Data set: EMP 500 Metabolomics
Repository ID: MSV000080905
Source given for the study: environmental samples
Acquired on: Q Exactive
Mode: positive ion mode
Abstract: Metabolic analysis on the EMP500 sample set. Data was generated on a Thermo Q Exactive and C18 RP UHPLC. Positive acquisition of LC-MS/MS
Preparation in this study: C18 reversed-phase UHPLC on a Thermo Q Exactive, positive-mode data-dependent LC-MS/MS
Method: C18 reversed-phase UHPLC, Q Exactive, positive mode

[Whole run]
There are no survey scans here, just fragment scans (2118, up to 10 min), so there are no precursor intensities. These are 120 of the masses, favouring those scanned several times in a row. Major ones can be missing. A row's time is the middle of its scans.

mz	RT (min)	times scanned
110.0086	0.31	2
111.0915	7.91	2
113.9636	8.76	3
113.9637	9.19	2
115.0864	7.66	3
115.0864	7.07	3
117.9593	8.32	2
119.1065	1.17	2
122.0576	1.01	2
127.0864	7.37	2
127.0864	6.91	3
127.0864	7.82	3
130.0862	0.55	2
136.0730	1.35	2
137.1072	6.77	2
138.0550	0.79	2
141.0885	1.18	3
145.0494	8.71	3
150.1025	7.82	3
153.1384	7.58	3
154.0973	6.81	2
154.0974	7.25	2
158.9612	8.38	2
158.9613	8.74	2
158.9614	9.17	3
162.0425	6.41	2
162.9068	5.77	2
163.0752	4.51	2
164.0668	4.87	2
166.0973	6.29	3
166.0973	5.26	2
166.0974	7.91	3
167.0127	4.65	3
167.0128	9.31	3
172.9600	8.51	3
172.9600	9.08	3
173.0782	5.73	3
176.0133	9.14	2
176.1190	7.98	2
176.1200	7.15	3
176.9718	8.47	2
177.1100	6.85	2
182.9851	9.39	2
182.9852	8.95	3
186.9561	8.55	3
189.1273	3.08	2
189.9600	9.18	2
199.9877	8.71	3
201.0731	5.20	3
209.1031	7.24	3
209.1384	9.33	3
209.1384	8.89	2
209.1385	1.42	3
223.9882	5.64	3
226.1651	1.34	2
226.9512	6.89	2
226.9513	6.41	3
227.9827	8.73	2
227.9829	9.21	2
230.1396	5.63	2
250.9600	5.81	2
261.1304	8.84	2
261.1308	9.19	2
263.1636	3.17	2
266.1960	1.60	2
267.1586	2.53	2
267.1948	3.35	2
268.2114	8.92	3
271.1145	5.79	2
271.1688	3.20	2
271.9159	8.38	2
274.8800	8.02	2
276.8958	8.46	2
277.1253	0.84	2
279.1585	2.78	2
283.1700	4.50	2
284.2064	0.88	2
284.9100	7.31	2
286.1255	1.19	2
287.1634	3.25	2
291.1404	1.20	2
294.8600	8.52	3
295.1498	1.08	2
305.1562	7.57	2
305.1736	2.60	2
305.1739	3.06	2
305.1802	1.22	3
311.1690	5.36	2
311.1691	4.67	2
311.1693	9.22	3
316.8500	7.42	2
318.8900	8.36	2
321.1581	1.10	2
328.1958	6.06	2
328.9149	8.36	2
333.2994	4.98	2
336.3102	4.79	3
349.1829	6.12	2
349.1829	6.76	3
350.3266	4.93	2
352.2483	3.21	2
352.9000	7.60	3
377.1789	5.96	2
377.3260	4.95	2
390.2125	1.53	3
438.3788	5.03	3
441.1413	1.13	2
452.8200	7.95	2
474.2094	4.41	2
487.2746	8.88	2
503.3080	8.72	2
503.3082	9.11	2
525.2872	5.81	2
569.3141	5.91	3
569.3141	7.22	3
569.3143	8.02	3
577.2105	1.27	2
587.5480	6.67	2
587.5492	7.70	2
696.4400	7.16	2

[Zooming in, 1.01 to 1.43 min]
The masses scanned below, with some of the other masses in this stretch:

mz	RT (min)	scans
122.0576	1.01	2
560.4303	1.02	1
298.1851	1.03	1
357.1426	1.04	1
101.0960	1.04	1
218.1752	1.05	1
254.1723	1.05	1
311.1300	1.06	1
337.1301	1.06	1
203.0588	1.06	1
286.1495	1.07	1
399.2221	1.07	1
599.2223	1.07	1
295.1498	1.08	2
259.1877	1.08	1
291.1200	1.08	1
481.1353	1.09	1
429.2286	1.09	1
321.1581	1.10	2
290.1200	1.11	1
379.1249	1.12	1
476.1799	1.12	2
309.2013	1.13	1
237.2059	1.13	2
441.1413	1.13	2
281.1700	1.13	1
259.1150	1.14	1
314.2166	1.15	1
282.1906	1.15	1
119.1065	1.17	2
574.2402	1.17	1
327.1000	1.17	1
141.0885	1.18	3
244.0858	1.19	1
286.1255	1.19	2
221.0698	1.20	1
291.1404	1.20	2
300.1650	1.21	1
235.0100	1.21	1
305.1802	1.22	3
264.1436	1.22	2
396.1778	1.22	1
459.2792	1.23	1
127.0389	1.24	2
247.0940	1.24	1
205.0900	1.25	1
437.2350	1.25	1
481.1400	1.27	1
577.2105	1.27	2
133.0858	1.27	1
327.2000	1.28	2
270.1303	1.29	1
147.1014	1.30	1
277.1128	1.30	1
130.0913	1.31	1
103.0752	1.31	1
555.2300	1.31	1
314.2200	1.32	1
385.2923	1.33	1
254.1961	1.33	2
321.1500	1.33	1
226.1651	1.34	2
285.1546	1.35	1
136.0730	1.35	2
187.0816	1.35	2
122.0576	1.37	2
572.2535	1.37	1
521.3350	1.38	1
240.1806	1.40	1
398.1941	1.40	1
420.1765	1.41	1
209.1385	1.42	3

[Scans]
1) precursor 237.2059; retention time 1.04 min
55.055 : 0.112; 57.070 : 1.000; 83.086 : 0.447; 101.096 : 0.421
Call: The ion is C12H29O4+. Confidence 0.97. Class: Organooxygen compounds.
Peak assignments:
  55.055 = C4H7+
  57.070 = C4H9+
  83.086 = C6H11+
  101.096 = C6H13O+

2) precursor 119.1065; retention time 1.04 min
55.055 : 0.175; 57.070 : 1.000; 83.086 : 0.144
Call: Likely formula C6H14O2 ([M+H]+, ion C6H15O2+). Confidence 0.99. Class: Organooxygen compounds.
Peak assignments:
  55.055 = C4H7+
  57.070 = C4H9+
  83.086 = C6H11+
Chance of each structure for C6H14O2 [M+H]+:
  3,3-dimethylbutane-1,2-diol, CC(C)(C)C(O)CO, p=0.12
  2-Methyl-2,4-pentanediol, CC(O)CC(C)(C)O, p=0.09
  not listed, p=0.79

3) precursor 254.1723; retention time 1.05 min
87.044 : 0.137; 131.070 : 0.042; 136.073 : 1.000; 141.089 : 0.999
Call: Ion formula probably C12H25NNaO3+. Confidence 0.51.
Peak assignments:
  87.044 = C4H7O2+
  131.070 = C6H11O3+
  136.073 = C6H11NNaO+
  141.089 = C6H14NaO2+

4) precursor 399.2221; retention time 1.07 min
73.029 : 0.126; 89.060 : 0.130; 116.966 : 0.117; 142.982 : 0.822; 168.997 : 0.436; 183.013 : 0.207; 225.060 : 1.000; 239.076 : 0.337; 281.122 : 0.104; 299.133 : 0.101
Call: Likely formula C17H34O10 ([M+H]+, ion C17H35O10+). A better scan would help confirm this. Confidence 0.83.
Peak assignments:
  73.029 = C3H5O2+
  89.060 = C4H9O2+
  183.013 = C4H7O8+
  225.060 = C7H13O8+
  239.076 = C8H15O8+
  281.122 = C11H21O8+
  299.133 = C11H23O9+
Chance of each structure for C17H34O10 [M+H]+:
  O=COCCOCCOCCOCCOCCOCCOCCOCCO (in silico), p=0.13
  O=C(O)CCOCCOCCOCCOCCOCCOCCOCCO, p=0.12
  not listed, p=0.75

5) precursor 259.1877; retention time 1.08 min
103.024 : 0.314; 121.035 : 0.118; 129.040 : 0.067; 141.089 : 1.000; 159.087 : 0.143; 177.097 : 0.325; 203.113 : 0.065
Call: The ion is C12H28NaO4+. This ion alone may not settle the call. Confidence 0.95.
Peak assignments:
  141.089 = C6H14NaO2+

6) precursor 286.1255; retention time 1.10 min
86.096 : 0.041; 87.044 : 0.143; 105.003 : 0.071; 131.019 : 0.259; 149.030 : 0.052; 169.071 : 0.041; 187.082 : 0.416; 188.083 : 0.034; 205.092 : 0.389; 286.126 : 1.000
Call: Likely formula C11H21NO6 ([M+Na]+, ion C11H21NNaO6+). Confidence 0.90. Class: Carboxylic acids and derivatives. This ion alone may not settle the call.
Peak assignments:
  86.096 = C5H12N+
  87.044 = C4H7O2+
  169.071 = C5H13O6+
  286.126 = C11H21NNaO6+ precursor

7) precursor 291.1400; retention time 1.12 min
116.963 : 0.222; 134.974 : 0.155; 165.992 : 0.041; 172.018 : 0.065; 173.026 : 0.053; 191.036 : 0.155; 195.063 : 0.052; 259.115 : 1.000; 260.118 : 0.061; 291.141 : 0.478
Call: Probably not a sample metabolite as such: iron adduct ion, FeC16H27O+. Confidence 0.69.

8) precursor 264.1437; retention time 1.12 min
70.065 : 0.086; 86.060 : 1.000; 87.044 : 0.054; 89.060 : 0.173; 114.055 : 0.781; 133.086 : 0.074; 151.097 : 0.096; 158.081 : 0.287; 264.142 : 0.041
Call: Appears at about the same time as scan 6, and together they fit one molecule, C11H21NO6, as [M+Na]+ there and [M+H]+ here. The ion is then C11H22NO6+.
Peak assignments:
  70.065 = C4H8N+
  86.060 = C4H8NO+
  87.044 = C4H7O2+
  89.060 = C4H9O2+
  114.055 = C5H8NO2+
  133.086 = C6H13O3+
  151.097 = C6H15O4+
  158.081 = C7H12NO3+
  264.142 = C11H22NO6+ precursor

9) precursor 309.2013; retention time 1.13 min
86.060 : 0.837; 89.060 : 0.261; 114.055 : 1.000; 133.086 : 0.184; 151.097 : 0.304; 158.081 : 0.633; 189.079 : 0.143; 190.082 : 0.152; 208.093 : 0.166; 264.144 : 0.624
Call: Ion formula probably C13H29N2O6+. Confidence 0.68.
Peak assignments:
  86.060 = C4H8NO+
  89.060 = C4H9O2+
  114.055 = C5H8NO2+
  133.086 = C6H13O3+
  151.097 = C6H15O4+
  158.081 = C7H12NO3+
  264.144 = C11H22NO6+

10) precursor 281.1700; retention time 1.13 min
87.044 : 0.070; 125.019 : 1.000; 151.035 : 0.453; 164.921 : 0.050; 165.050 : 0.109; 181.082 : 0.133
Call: Comes out with scan 6, and the two masses fit one molecule, C11H21NO6, as [M+Na]+ there and [M+NH4]+ here. That would make the ion C11H25N2O6+.
Peak assignments:
  87.044 = C4H7O2+
  151.035 = C3H7N2O5+
  165.050 = C4H9N2O5+
  181.082 = C5H13N2O5+

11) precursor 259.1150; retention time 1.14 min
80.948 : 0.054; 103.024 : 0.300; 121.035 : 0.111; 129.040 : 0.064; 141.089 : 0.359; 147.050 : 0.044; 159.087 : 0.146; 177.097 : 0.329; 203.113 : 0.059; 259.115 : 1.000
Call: The ion is C10H20NaO6+. This ion alone may not settle the call.

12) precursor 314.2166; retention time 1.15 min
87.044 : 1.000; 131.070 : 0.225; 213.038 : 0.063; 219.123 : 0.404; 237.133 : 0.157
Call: Fragments with one fitting formula: 87.044 C4H7O2+.

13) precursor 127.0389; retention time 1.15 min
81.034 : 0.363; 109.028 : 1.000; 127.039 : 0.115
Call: The ion is C6H7O3+. Confidence 1.00.
Peak assignments:
  81.034 = C5H5O+
  109.028 = C6H5O2+
  127.039 = C6H7O3+ precursor

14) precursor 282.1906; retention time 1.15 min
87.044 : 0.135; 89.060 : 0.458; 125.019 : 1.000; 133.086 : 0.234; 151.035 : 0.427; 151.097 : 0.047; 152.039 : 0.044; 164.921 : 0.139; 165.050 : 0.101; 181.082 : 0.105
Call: Ion formula probably C12H28NO6+. Some main peaks are unassigned, so the spectrum may be mixed.

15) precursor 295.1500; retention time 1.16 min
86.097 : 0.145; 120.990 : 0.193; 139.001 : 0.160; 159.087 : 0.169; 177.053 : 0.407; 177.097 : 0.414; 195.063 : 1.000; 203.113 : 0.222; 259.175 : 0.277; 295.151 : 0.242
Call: Fragments with one fitting formula: 86.097 C5H12N+.

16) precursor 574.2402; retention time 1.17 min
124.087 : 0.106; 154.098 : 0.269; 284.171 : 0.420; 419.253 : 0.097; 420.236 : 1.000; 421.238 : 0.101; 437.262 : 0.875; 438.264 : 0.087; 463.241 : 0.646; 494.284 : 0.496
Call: Ion formula probably C21H36N9O8S+. Confidence 0.54.
Peak assignments:
  124.087 = C6H10N3+
  154.098 = C7H12N3O+
  437.262 = C19H33N8O4+
  463.241 = C20H31N8O5+
  494.284 = C21H36N9O5+

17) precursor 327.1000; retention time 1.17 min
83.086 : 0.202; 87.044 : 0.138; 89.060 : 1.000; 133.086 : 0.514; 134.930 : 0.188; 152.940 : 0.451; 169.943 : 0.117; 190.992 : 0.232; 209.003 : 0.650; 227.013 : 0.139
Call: Fragments with one fitting formula: 133.086 C6H13O3+, 89.060 C4H9O2+, 87.044 C4H7O2+, 83.086 C6H11+. Possible markers: 133.086 (polyethylene glycol unit), 89.060 (polyethylene glycol unit).

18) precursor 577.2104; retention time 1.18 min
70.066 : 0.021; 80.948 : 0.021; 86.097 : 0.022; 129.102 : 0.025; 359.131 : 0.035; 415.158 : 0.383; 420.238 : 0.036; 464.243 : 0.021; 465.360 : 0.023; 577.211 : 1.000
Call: Mass differences fit C6H10O5 to 415.158. Fragments with one fitting formula: 129.102 C6H13N2O+, 86.097 C5H12N+, 70.066 C4H8N+.

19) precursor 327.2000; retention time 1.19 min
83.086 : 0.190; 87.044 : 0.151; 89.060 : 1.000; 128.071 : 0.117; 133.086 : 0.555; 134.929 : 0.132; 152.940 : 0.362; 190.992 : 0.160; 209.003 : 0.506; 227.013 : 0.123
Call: Tentatively heptaethylene glycol, OCCOCCOCCOCCOCCOCCOCCO (C14H30O8, [M+H]+). Confidence 0.58.
Peak assignments:
  83.086 = C6H11+
  87.044 = C4H7O2+
  89.060 = C4H9O2+
  133.086 = C6H13O3+
Chance of each structure for C14H30O8 [M+H]+:
  heptaethylene glycol, OCCOCCOCCOCCOCCOCCOCCO, p=0.58
  not listed, p=0.42

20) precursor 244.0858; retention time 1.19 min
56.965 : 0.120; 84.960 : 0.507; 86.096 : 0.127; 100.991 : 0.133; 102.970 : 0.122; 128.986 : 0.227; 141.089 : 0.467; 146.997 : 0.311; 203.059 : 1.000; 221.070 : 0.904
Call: Probably not a sample metabolite as such: calcium adduct ion, CaC9H18NO4+. Confidence 0.80.

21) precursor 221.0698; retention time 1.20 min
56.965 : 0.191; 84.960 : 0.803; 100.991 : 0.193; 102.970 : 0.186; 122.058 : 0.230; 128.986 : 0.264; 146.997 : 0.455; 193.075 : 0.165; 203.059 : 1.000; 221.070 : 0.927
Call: Probably not a sample metabolite as such: calcium adduct ion, CaC7H17O5+. Confidence 0.74.

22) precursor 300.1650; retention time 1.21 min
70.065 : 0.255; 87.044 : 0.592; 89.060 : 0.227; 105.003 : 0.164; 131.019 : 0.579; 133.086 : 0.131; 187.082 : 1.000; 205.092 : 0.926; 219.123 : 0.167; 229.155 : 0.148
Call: Ion formula probably C11H26NO8+. A better scan would help confirm this.

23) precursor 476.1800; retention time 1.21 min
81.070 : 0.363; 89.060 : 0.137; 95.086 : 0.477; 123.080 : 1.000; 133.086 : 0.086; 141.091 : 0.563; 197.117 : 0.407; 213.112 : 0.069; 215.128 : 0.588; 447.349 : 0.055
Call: Fragments with one fitting formula: 141.091 C8H13O2+, 133.086 C6H13O3+, 123.080 C8H11O+, 95.086 C7H11+, 89.060 C4H9O2+, 81.070 C6H9+.

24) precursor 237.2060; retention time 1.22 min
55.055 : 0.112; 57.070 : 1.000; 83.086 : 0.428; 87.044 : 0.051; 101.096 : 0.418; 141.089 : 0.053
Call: Comes out with scan 2, and the two masses fit one molecule, C6H14O2, as [M+H]+ there and [2M+H]+ here. That would make the ion C12H29O4+.
Peak assignments:
  55.055 = C4H7+
  57.070 = C4H9+
  83.086 = C6H11+
  87.044 = C4H7O2+
  101.096 = C6H13O+

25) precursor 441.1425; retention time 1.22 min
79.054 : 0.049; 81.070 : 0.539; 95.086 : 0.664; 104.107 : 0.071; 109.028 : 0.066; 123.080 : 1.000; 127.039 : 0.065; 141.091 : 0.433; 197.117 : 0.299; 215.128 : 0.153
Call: Fragments with one fitting formula: 141.091 C8H13O2+, 127.039 C6H7O3+, 123.080 C8H11O+, 109.028 C6H5O2+, 104.107 C5H14NO+, 95.086 C7H11+, 81.070 C6H9+.

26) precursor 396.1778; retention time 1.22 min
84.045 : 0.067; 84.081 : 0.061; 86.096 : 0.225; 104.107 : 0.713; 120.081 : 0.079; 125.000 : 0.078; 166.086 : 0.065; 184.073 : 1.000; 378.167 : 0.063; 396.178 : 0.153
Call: Tentative formulas, best first: C21H27NNaO5+ 0.17. Fragments with one fitting formula: 120.081 C8H10N+, 104.107 C5H14NO+, 86.096 C5H12N+, 84.081 C5H10N+, 84.045 C4H6NO+. Possible markers: 104.107 (choline).

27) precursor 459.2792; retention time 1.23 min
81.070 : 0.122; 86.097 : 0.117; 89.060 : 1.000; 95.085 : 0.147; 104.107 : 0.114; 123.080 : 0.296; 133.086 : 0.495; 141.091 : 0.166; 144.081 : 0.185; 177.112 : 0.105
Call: Fragments with one fitting formula: 144.081 C10H10N+, 141.091 C8H13O2+, 133.086 C6H13O3+, 123.080 C8H11O+, 104.107 C5H14NO+, 95.085 C7H11+, 89.060 C4H9O2+, 86.097 C5H12N+, 81.070 C6H9+. Possible markers: 133.086 (polyethylene glycol unit), 89.060 (polyethylene glycol unit).

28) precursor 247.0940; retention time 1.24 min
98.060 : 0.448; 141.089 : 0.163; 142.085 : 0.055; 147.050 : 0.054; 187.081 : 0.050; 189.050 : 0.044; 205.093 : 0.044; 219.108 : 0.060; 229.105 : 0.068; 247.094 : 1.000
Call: Ion formula probably C9H20KO5+. This ion alone may not settle the call.

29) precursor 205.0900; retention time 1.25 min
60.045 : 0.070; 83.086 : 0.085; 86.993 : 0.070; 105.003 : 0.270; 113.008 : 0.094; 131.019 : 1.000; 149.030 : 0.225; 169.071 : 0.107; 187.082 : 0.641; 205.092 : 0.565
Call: Ion formula probably C8H14NO5+. The selected precursor is its M+1 isotope peak.

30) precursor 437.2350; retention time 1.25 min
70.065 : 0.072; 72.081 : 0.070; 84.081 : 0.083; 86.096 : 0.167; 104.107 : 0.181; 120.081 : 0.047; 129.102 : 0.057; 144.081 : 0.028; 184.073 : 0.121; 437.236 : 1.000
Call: Fragments with one fitting formula: 144.081 C10H10N+, 120.081 C8H10N+, 104.107 C5H14NO+, 86.096 C5H12N+, 84.081 C5H10N+, 72.081 C4H10N+, 70.065 C4H8N+. Possible markers: 120.081 (phenylalanine immonium), 104.107 (choline), 84.081 (lysine or pipecolate immonium).

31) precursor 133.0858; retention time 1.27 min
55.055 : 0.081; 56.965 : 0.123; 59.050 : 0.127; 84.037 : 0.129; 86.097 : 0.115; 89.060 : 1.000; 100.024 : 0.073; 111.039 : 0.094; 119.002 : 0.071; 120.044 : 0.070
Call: Fragments with one fitting formula: 89.060 C4H9O2+, 59.050 C3H7O+, 55.055 C4H7+. Possible markers: 89.060 (polyethylene glycol unit).

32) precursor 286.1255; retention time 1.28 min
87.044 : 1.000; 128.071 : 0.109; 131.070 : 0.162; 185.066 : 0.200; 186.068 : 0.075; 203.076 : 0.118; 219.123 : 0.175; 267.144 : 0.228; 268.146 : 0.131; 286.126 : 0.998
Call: Likely formula C11H21NO6 ([M+Na]+, ion C11H21NNaO6+). Confidence 0.90. Class: Carboxylic acids and derivatives. This ion alone may not settle the call.
Peak assignments:
  87.044 = C4H7O2+
  128.071 = C6H10NO2+
  131.070 = C6H11O3+
  219.123 = C10H19O5+
  286.126 = C11H21NNaO6+ precursor

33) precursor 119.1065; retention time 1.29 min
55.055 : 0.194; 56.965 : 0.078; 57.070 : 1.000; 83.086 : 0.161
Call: Likely formula C6H14O2 ([M+H]+, ion C6H15O2+). Confidence 0.99. Class: Organooxygen compounds.
Peak assignments:
  55.055 = C4H7+
  57.070 = C4H9+
  83.086 = C6H11+
Chance of each structure for C6H14O2 [M+H]+:
  3,3-dimethylbutane-1,2-diol, CC(C)(C)C(O)CO, p=0.12
  2-Methyl-2,4-pentanediol, CC(O)CC(C)(C)O, p=0.09
  not listed, p=0.79

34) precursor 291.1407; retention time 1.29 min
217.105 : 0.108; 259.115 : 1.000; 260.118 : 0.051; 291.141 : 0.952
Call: Likely formula C11H24O7 ([M+Na]+, ion C11H24NaO7+). This ion alone may not settle the call. Confidence 0.74.
Peak assignments:
  217.105 = C8H18NaO5+
  259.115 = C10H20NaO6+
  291.141 = C11H24NaO7+ precursor

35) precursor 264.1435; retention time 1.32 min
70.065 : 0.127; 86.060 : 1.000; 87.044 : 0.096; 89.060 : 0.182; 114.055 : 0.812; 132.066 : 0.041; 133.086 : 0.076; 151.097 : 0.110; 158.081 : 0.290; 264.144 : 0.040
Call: This mass peaks at the same time as that of scan 6, and the two masses fit one molecule, C11H21NO6, as [M+Na]+ there and [M+H]+ here. The ion is then C11H22NO6+.
Peak assignments:
  70.065 = C4H8N+
  86.060 = C4H8NO+
  87.044 = C4H7O2+
  89.060 = C4H9O2+
  114.055 = C5H8NO2+
  132.066 = C5H10NO3+
  133.086 = C6H13O3+
  151.097 = C6H15O4+
  158.081 = C7H12NO3+
  264.144 = C11H22NO6+ precursor

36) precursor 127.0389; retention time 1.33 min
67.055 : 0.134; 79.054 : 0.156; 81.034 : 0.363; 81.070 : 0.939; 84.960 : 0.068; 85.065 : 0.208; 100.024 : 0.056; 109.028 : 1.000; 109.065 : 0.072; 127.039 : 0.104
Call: The ion is C6H7O3+. Confidence 1.00.
Peak assignments:
  81.034 = C5H5O+
  109.028 = C6H5O2+
  127.039 = C6H7O3+ precursor

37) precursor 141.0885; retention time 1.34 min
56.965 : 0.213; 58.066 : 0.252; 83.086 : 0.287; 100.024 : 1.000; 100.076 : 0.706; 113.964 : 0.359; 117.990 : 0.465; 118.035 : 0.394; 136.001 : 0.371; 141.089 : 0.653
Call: This mass peaks at the same time as that of scan 2, and the two masses fit one molecule, C6H14O2, as [M+H]+ there and [M+Na]+ here. That would make the ion C6H14NaO2+.

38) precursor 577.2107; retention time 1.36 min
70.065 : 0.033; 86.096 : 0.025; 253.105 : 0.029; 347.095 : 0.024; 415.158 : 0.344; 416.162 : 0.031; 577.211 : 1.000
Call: Mass differences fit C6H10O5 to 415.158. Fragments with one fitting formula: 86.096 C5H12N+, 70.065 C4H8N+.

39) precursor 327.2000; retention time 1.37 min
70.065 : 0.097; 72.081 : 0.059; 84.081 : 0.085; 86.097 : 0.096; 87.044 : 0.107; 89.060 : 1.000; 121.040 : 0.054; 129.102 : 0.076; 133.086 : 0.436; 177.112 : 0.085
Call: Tentatively heptaethylene glycol, OCCOCCOCCOCCOCCOCCOCCO (C14H30O8, [M+H]+). Confidence 0.70. Class: Organooxygen compounds.
Peak assignments:
  87.044 = C4H7O2+
  89.060 = C4H9O2+
  133.086 = C6H13O3+
  177.112 = C8H17O4+
Chance of each structure for C14H30O8 [M+H]+:
  heptaethylene glycol, OCCOCCOCCOCCOCCOCCOCCO, p=0.70
  not listed, p=0.30

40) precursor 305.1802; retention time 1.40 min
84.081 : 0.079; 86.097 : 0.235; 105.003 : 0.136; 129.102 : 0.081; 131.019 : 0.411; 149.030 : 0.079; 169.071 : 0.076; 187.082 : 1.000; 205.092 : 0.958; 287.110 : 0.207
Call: Fragments with one fitting formula: 129.102 C6H13N2O+, 86.097 C5H12N+, 84.081 C5H10N+. Possible markers: 86.097 (leucine or isoleucine immonium).

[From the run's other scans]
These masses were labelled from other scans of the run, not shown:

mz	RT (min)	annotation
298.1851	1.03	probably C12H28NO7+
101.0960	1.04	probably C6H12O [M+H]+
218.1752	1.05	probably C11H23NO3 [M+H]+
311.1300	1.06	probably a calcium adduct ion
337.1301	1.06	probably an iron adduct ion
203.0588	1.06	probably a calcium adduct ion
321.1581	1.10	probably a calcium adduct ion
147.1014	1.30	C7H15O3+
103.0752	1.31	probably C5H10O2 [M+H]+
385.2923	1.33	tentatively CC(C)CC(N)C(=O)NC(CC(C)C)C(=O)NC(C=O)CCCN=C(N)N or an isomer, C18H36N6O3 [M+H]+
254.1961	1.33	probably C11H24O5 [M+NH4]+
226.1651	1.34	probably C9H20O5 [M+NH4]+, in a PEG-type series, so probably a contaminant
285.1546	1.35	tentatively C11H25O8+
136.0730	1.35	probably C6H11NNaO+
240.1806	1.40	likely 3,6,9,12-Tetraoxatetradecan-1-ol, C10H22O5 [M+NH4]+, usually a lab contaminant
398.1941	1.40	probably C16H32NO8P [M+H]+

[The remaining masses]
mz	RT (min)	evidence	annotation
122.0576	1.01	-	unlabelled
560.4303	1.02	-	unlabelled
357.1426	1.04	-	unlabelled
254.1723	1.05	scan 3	tentatively C12H25NNaO3+
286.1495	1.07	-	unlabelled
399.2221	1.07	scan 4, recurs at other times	probably C17H34O10 [M+H]+ (perhaps background, or a peak's tail)
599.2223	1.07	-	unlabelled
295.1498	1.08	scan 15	unlabelled
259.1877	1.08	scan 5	probably C12H28NaO4+
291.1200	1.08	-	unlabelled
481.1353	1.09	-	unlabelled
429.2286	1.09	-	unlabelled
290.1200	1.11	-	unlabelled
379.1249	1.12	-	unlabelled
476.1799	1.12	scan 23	unlabelled
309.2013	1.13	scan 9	tentatively C13H29N2O6+
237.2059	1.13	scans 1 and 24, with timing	probably [2M+H]+ of the molecule that gives 119.1065 (C6H14O2)
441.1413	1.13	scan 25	unlabelled
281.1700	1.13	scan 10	tentatively C11H25N2O6+
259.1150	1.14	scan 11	probably C10H20NaO6+
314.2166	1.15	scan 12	unlabelled
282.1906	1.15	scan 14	tentatively C12H28NO6+ (the spectrum may be mixed)
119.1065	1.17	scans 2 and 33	probably C6H14O2 [M+H]+
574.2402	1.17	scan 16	tentatively C21H36N9O8S+
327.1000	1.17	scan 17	unlabelled
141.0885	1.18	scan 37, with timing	probably [M+Na]+ of the molecule that gives 119.1065 (C6H14O2)
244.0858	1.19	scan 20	probably a calcium adduct ion
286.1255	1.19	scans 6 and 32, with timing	probably [M+Na]+ of the molecule that gives 264.1436 (C11H21NO6)
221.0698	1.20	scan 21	probably a calcium adduct ion
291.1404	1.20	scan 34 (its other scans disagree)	probably C11H24O7 [M+Na]+
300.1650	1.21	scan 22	tentatively C11H26NO8+
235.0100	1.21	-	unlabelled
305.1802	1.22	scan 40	unlabelled
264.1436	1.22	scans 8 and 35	probably C11H21NO6 [M+H]+
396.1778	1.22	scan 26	unlabelled
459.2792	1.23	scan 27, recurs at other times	unlabelled (perhaps background, or a peak's tail)
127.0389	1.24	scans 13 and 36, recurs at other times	C6H7O3+ (perhaps background, or a peak's tail)
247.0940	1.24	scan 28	tentatively C9H20KO5+
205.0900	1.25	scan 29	perhaps an isotope peak of C8H14NO5+
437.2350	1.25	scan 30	unlabelled
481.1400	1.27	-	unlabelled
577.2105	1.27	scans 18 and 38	unlabelled
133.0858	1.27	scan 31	unlabelled
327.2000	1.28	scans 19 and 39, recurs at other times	tentatively heptaethylene glycol, C14H30O8 [M+H]+, usually a lab contaminant (perhaps background, or a peak's tail)
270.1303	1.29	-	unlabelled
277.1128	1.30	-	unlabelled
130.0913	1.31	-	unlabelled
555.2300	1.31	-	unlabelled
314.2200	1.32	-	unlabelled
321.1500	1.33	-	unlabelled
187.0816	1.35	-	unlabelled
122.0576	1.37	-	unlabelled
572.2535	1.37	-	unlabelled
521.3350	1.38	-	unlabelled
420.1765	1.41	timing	probably [M+Na]+ of the molecule that gives 398.1941 (C16H32NO8P)
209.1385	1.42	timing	probably [M+H]+ of the molecule that gives 226.1651 (C9H20O5), in a PEG-type series, so probably a contaminant

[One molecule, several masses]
- At 1.17 min, 3 masses probably come from one molecule, C6H14O2: 119.1065 [M+H]+, 141.0885 [M+Na]+ and 237.2059 [2M+H]+.
- At 1.22 min, 2 masses probably come from one molecule, C11H21NO6: 264.1436 [M+H]+ and 286.1255 [M+Na]+.
- At 1.34 min, 2 masses probably come from one molecule, C9H20O5, in a PEG-type series, so probably a contaminant: 226.1651 [M+NH4]+ and 209.1385 [M+H]+.
- At 1.40 min, 2 masses probably come from one molecule, C16H32NO8P: 398.1941 [M+H]+ and 420.1765 [M+Na]+.